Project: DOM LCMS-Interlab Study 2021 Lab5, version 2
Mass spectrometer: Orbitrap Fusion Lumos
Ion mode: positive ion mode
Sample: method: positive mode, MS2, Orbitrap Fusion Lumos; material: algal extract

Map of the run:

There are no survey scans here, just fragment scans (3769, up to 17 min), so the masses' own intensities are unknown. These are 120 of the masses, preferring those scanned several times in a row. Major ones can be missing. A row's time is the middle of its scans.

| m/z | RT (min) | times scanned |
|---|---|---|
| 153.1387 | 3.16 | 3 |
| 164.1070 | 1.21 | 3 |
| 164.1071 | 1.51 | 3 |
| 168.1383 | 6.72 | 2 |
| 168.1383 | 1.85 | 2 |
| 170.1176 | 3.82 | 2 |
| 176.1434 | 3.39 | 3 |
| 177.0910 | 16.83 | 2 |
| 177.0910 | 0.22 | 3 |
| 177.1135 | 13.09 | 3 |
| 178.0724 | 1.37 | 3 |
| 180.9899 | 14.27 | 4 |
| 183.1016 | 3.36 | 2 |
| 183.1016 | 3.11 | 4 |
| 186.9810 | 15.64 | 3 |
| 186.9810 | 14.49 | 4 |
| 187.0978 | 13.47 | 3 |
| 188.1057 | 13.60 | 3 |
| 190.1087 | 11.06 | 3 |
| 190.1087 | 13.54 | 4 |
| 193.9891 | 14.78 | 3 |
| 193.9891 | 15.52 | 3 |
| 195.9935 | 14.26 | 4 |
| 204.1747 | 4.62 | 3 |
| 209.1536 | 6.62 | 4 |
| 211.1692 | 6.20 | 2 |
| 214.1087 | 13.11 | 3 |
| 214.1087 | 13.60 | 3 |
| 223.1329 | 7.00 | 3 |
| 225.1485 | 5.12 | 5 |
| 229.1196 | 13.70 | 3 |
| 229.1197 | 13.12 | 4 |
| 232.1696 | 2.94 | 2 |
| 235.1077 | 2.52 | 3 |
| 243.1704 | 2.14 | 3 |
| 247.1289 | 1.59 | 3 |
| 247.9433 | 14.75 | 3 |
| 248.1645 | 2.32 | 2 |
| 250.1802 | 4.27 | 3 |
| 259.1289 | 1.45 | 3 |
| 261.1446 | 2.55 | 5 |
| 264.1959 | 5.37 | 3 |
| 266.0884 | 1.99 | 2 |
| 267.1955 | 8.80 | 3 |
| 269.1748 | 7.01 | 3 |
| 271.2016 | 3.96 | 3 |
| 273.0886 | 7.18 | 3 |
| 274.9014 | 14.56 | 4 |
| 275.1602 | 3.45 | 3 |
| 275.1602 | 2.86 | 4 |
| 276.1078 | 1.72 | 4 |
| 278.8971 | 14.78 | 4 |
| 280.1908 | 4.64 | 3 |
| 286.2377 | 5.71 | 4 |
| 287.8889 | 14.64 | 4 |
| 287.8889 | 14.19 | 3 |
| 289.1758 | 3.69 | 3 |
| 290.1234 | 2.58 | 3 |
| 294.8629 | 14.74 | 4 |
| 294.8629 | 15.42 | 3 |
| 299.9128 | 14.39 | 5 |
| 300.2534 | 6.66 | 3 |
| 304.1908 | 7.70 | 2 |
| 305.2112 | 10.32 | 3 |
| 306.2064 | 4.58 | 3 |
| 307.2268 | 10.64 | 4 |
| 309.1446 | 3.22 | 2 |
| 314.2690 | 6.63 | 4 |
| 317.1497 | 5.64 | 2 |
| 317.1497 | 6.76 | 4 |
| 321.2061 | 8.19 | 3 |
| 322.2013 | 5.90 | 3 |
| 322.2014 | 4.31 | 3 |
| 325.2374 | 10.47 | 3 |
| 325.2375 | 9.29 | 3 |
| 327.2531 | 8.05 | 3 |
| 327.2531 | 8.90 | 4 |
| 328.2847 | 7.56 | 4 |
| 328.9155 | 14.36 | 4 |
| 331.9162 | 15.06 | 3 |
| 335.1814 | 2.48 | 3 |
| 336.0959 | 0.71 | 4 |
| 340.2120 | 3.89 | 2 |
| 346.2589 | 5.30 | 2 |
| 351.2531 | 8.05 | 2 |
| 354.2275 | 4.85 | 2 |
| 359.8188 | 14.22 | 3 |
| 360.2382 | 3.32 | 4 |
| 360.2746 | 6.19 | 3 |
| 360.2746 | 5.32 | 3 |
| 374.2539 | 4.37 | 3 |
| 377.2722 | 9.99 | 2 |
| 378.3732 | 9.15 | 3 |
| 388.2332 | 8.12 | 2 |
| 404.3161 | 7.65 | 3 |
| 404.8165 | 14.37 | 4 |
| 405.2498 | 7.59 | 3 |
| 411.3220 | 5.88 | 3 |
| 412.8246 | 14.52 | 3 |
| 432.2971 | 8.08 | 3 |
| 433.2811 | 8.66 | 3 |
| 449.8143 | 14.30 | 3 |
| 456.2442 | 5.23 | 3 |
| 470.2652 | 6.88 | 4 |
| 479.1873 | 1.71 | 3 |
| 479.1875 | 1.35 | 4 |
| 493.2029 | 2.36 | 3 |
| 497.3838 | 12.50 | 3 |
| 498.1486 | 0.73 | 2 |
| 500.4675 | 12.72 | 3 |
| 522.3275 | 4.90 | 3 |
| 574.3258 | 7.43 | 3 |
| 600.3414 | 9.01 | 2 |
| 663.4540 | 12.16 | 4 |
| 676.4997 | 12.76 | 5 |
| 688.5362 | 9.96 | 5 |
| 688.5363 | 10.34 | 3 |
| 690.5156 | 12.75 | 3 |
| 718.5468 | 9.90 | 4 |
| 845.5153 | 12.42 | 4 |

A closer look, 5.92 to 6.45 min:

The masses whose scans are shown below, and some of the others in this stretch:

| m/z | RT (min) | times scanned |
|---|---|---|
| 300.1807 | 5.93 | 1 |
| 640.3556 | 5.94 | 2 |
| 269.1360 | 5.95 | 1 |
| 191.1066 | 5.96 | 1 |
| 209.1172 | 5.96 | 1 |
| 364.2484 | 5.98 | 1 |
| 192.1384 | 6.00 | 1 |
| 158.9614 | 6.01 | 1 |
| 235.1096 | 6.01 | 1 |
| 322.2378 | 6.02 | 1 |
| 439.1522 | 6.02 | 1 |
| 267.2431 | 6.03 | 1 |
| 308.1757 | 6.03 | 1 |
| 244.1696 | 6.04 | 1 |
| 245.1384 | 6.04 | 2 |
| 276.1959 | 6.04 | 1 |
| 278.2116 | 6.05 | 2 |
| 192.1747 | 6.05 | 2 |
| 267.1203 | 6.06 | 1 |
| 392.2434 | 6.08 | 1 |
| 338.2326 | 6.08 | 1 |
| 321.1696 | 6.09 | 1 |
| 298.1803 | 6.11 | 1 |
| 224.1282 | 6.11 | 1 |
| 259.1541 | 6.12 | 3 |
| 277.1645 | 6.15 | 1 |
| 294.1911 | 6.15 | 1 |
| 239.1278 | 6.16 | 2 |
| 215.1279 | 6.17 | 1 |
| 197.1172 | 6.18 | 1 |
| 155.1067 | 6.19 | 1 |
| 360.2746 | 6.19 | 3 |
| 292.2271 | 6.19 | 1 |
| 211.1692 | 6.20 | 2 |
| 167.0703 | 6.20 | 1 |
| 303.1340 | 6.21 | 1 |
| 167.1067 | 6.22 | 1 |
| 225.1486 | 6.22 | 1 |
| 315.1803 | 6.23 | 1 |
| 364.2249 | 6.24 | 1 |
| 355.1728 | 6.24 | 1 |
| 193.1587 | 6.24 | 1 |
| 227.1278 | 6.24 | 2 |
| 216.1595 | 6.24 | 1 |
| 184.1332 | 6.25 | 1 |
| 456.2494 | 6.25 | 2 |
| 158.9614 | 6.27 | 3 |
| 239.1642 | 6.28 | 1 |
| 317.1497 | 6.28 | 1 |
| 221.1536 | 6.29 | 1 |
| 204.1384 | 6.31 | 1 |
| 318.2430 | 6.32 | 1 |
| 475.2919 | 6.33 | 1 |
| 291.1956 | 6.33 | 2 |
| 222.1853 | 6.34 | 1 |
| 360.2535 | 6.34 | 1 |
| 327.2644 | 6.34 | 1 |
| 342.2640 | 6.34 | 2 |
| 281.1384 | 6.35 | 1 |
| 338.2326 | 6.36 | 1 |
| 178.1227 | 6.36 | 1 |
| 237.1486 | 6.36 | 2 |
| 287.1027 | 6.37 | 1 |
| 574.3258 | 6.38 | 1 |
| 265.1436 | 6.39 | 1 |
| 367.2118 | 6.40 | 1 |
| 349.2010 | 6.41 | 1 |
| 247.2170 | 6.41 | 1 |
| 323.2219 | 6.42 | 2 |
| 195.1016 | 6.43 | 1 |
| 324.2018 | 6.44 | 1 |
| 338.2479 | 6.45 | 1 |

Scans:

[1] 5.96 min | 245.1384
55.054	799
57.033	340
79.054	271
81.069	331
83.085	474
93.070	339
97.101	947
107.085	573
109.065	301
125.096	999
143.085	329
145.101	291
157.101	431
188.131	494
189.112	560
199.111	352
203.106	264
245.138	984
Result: Ion formula C12H21O5+; adduct and structure open.

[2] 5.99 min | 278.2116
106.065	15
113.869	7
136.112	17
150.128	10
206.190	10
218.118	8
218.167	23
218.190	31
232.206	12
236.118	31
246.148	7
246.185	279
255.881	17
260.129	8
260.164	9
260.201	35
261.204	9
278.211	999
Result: Fragment formulas: 260.201 C17H26NO+, 246.185 C16H24NO+, 218.190 C15H24N+, 136.112 C9H14N+. C17H28NO2+; most likely C17H27NO2 as [M+H]+. No structure assigned.

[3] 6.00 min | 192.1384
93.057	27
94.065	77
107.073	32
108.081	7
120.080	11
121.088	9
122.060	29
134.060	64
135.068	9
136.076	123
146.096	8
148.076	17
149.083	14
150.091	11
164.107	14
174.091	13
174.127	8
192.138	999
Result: Fragments: 136.076 C8H10NO+, 94.065 C6H8N+. C12H18NO+; most likely C12H17NO as [M+H]+. No structure assigned.

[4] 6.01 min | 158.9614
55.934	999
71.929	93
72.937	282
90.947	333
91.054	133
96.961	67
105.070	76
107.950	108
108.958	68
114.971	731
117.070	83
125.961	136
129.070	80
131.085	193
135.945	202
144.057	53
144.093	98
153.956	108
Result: Likely salt cluster ion.

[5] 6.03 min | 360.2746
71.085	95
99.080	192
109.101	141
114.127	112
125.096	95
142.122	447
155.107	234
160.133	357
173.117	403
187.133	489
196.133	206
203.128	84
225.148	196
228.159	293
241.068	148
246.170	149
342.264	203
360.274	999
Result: C19H38NO5+; most likely C19H37NO5 as [M+H]+. No structure assigned. Likely class: Fatty Acyls.

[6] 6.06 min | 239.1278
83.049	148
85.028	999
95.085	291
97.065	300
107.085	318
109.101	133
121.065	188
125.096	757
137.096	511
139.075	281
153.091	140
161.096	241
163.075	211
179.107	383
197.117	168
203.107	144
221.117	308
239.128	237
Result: Peaks explained: 179.107 C11H15O2+, 137.096 C9H13O+, 125.096 C8H13O+, 85.028 C4H5O2+. C13H19O4+; most likely C13H18O4 as [M+H]+. No structure assigned.

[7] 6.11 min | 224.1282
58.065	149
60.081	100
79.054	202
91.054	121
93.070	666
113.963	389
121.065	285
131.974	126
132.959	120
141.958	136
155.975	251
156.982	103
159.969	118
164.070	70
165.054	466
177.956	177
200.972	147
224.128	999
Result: Ion formula C12H18NO3+; adduct and structure open.

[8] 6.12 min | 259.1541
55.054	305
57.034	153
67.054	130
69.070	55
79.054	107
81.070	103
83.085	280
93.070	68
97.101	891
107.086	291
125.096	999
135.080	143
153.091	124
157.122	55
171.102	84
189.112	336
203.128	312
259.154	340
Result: Peaks explained: 203.128 C10H19O4+, 189.112 C9H17O4+, 125.096 C8H13O+, 97.101 C7H13+. Ion formula C13H23O5+; adduct and structure open. Likely class: Fatty Acyls. Possibly formed in the source.

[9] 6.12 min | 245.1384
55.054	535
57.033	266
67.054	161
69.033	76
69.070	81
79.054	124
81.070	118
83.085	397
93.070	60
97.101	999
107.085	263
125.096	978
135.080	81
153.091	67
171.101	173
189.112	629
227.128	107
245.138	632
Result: Ion formula C12H21O5+; adduct and structure open.

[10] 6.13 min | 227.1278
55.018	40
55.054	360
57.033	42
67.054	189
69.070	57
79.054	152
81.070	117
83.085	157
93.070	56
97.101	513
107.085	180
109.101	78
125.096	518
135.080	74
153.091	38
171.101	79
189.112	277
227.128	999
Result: Assigned product ions: 125.096 C8H13O+, 107.085 C8H11+, 97.101 C7H13+, 83.085 C6H11+, 67.054 C5H7+, 55.054 C4H7+. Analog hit: Azelaic acid | O=C(O)CCCCCCCC(=O)O | [M+H-H2O]+ | delta +56.0262 | +C3H4O. (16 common, 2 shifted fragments) That gives C12H19O4+. The link is tentative.

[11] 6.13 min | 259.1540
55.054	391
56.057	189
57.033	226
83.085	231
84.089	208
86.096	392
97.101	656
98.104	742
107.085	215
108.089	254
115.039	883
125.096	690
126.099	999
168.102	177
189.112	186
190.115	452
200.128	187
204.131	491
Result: Neutral losses: C6H10O5 to 97.101. Small ions: 125.096 C8H13O+, 115.039 C5H7O3+, 97.101 C7H13+, 86.096 C5H12N+, 55.054 C4H7+. Possible markers: 86.096 (leucine or isoleucine immonium).

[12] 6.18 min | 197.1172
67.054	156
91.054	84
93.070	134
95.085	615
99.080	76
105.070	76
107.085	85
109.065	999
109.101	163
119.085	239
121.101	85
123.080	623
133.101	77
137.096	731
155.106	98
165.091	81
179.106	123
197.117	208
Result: Peaks explained: 137.096 C9H13O+, 123.080 C8H11O+, 109.065 C7H9O+, 95.085 C7H11+. Ion formula C11H17O3+; adduct and structure open.

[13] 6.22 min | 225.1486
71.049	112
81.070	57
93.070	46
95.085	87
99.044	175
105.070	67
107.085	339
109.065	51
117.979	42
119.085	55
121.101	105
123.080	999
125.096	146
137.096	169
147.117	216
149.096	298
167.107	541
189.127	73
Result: Assigned ions: 167.107 C10H15O2+, 149.096 C10H13O+, 147.117 C11H15+, 123.080 C8H11O+, 107.085 C8H11+, 99.044 C5H7O2+. Ion formula C13H21O3+; adduct and structure open.

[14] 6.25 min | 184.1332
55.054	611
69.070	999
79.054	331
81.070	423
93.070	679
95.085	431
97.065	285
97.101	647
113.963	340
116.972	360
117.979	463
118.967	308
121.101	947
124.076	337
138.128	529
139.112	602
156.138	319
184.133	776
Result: Ion formula C10H18NO2+; adduct and structure open.

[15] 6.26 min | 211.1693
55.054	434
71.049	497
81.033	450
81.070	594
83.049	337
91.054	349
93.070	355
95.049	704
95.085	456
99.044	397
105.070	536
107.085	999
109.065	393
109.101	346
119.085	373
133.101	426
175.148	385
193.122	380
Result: C13H23O2+; most likely C13H22O2 as [M+H]+. No structure assigned.

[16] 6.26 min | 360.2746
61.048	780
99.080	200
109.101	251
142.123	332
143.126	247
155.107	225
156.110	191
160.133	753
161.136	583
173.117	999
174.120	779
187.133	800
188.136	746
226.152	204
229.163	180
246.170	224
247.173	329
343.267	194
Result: Peaks explained: 246.170 C12H24NO4+, 187.133 C10H19O3+, 173.117 C9H17O3+, 160.133 C8H18NO2+, 155.107 C9H15O2+, 109.101 C8H13+. Best ion formula, uncertain: C19H38NO5+. Some main peaks are unassigned, so the spectrum may be mixed.

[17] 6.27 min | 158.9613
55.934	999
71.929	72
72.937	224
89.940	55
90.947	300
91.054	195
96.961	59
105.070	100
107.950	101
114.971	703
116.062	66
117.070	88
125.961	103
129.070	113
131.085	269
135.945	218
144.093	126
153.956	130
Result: Likely salt cluster ion.

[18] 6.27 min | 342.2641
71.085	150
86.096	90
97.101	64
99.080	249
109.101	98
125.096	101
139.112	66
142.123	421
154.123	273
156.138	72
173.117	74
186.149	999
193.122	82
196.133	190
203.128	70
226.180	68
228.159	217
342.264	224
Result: Assigned ions: 228.159 C12H22NO3+, 196.133 C11H18NO2+, 186.149 C10H20NO2+, 154.123 C9H16NO+, 142.123 C8H16NO+, 99.080 C6H11O+. Ion formula C19H36NO4+; adduct and structure open.

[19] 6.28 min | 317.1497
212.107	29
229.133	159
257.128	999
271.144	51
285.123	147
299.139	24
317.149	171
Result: Ion formula C17H21N2O4+; adduct and structure open.

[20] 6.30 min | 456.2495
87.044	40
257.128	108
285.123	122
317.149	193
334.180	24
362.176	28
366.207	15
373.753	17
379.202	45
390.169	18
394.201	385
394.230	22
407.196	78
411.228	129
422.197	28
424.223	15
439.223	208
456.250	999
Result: Assigned ions: 439.223 C25H31N2O5+, 411.228 C24H31N2O4+, 394.201 C24H28NO4+, 317.149 C17H21N2O4+. Ion formula C25H34N3O5+; adduct and structure open.

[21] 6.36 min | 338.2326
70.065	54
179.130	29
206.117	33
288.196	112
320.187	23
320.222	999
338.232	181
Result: Fragments: 320.222 C19H30NO3+, 288.196 C18H26NO2+. C19H32NO4+; most likely C19H31NO4 as [M+H]+. No structure assigned.
Candidates for C19H31NO4 [M+H]+, with the chance of each:
- CCCCCC(O)C=Cc1ocnc1CCCCCCC(=O)OC 0.48
- COC1CCC2CC3N(C)CCC4(C(C)C(=O)CCC34O)C2C1O 0.03
- none of these 0.49

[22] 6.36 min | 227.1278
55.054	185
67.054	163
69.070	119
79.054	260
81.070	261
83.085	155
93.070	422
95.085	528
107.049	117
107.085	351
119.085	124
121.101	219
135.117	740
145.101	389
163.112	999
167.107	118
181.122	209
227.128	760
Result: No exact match. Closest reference: FA 12:2;O2 ([M+H]+ 229.1434), shifted by -2.0157 (-H2). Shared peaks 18, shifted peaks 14. Likely C12H18O4, observed as [M+H]+. Treat the relationship as a lead only.

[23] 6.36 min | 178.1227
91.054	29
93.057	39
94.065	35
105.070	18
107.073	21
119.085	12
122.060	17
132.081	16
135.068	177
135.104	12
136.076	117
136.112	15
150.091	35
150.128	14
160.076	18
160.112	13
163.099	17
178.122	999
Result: Assigned ions: 150.091 C9H12NO+, 136.076 C8H10NO+, 94.065 C6H8N+, 91.054 C7H7+. Ion formula C11H16NO+; adduct and structure open.

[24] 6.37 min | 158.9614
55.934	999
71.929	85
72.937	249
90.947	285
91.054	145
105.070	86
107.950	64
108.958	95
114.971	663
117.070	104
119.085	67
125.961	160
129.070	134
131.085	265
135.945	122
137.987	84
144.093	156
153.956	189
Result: Likely salt cluster ion.

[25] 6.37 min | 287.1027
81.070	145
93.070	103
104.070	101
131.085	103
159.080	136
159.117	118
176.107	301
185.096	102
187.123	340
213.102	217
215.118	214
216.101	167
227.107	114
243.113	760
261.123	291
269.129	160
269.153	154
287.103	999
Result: Assigned product ions: 243.113 C14H15N2O2+, 213.102 C13H13N2O+, 187.123 C12H15N2+. Ion formula C15H15N2O4+; adduct and structure open.

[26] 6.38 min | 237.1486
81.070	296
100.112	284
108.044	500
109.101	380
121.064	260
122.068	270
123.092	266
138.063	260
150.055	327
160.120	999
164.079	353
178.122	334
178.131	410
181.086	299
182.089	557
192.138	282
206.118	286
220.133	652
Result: Neutral losses: C4H8 to 181.086. C14H21O3+; most likely C14H20O3 as [M+H]+. No structure assigned. Some main peaks are unassigned, so the spectrum may be mixed.

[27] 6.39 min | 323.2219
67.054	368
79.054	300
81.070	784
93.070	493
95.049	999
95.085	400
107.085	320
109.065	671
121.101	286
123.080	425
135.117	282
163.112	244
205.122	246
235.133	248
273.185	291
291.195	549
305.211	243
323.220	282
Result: Assigned ions: 95.049 C6H7O+, 81.070 C6H9+. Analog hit: FA 18:3;O2 | [M+H-H2O]+ | delta +30.0106 | +CH2O. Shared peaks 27, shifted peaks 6. That gives C19H31O4+. Treat the relationship as a lead only.

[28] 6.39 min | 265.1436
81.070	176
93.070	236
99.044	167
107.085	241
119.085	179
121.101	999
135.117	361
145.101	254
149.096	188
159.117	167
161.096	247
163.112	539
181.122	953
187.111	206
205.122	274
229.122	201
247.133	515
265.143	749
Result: Ion formula C15H21O4+; adduct and structure open.

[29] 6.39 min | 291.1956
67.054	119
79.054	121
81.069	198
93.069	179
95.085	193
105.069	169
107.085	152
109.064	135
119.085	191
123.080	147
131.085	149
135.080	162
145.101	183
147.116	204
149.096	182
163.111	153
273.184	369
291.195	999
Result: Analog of 8-[3-oxo-2-[(E)-pent-2-enyl]cyclopenten-1-yl]octanoic acid (CCC=CCC1=C(CCCCCCCC(=O)O)CCC1=O); mass difference -2.0157, -H2. (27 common, 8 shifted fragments) So [M+H]+ of C18H26O3. Most simply two fewer hydrogens (one more ring or double bond), position undetermined. The link is tentative.

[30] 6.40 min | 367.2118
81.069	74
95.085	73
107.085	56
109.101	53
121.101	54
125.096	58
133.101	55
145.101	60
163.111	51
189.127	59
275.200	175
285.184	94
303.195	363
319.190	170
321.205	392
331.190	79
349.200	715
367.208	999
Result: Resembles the [M+H]+ spectrum of a known compound (C=CC1(C)CC(O)C2(CCC3C(C)(C(=O)O)CCCC3(C)C2=O)C1, m/z 335.2217); the precursor differs by +O2. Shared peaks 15, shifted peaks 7. That gives C20H30O6 ([M+H]+). The formula is firmer than the structure.

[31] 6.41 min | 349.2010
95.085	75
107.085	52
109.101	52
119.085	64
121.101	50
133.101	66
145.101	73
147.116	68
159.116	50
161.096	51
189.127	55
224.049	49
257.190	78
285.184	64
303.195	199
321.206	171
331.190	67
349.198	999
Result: Appears at about the same time as scan 30, and together they fit one molecule, C20H30O6, as [M+H]+ there and [M+H-H2O]+ here. So this ion is probably C20H29O5+.

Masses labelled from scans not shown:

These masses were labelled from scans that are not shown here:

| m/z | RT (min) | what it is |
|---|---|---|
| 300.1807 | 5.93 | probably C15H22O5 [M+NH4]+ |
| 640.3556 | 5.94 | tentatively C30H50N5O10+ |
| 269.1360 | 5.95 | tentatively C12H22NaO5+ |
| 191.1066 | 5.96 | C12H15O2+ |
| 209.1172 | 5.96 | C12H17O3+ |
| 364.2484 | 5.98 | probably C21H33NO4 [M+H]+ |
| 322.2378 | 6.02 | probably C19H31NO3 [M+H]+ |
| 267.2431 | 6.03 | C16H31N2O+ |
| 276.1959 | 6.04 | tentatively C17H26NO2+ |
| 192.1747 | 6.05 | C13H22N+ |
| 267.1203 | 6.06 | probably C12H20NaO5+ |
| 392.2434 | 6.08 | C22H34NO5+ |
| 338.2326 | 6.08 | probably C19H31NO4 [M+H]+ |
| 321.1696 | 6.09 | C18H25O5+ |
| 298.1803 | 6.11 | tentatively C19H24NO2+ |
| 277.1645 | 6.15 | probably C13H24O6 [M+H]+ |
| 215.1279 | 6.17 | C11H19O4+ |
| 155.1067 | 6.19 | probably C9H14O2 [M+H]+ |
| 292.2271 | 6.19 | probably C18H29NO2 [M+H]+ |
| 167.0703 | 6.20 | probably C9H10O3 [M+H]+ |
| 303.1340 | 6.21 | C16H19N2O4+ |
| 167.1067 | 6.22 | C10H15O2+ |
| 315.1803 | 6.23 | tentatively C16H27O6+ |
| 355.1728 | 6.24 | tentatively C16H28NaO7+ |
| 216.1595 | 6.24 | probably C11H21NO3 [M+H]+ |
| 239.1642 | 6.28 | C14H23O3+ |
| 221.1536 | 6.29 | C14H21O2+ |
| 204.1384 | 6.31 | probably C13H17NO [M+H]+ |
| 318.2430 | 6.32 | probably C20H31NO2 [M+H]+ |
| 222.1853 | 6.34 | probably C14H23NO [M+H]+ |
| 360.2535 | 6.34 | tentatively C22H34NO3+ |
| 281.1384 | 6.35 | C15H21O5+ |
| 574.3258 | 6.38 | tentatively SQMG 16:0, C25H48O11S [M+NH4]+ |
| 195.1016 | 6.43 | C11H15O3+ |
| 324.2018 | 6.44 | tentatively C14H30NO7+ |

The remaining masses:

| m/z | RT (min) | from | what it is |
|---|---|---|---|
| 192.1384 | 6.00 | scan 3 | probably C12H17NO [M+H]+ |
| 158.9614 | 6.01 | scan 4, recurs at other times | probably a salt cluster ion (perhaps background, or a peak's tail) |
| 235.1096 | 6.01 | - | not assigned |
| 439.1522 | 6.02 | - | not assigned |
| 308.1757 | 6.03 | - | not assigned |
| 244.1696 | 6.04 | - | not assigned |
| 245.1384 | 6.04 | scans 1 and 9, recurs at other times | C12H21O5+ (perhaps background, or a peak's tail) |
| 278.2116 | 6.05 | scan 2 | probably C17H27NO2 [M+H]+ |
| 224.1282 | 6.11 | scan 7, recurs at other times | C12H18NO3+ (perhaps background, or a peak's tail) |
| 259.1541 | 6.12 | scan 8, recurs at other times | C13H23O5+ (perhaps background, or a peak's tail) |
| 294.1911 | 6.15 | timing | probably [M+NH4]+ of the molecule that gives 277.1645 (C13H24O6) |
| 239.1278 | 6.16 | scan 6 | probably C13H18O4 [M+H]+ |
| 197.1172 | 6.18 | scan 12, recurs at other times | C11H17O3+ (perhaps background, or a peak's tail) |
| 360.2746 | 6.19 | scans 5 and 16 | probably C19H37NO5 [M+H]+ |
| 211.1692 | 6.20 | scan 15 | probably C13H22O2 [M+H]+ |
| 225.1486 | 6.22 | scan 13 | C13H21O3+ |
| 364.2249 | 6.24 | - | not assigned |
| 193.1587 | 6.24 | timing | probably [M+H-H2O]+ of the molecule that gives 211.1692 (C13H22O2) |
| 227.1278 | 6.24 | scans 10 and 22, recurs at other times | probably C12H18O4 [M+H]+ (perhaps background, or a peak's tail) |
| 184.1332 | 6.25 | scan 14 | C10H18NO2+ |
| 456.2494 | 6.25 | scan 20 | C25H34N3O5+ |
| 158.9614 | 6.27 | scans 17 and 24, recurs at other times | probably a salt cluster ion (perhaps background, or a peak's tail) |
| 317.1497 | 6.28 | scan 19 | C17H21N2O4+ |
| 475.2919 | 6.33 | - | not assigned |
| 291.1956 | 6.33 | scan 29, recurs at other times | probably C18H26O3 [M+H]+ (perhaps background, or a peak's tail) |
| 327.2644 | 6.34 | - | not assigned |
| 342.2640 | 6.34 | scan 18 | C19H36NO4+ |
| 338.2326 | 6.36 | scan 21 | probably C19H31NO4 [M+H]+ |
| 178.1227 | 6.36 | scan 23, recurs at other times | C11H16NO+ (perhaps background, or a peak's tail) |
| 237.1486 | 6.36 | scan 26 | probably C14H20O3 [M+H]+ (the spectrum may be mixed) |
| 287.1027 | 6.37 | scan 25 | C15H15N2O4+ |
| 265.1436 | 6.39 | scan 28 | C15H21O4+ |
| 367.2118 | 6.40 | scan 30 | probably C20H30O6 [M+H]+ |
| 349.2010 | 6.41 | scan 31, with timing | probably [M+H-H2O]+ of the molecule that gives 367.2118 (C20H30O6) |
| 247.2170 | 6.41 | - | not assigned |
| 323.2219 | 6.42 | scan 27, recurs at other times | C19H31O4+ (perhaps background, or a peak's tail) |
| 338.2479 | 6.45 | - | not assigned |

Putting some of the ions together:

- At 6.15 min, 2 masses probably come from one molecule, C13H24O6: 277.1645 [M+H]+ and 294.1911 [M+NH4]+.
- At 6.20 min, 2 masses probably come from one molecule, C13H22O2: 211.1692 [M+H]+ and 193.1587 [M+H-H2O]+.
- At 6.40 min, 2 masses probably come from one molecule, C20H30O6: 367.2118 [M+H]+ and 349.2010 [M+H-H2O]+.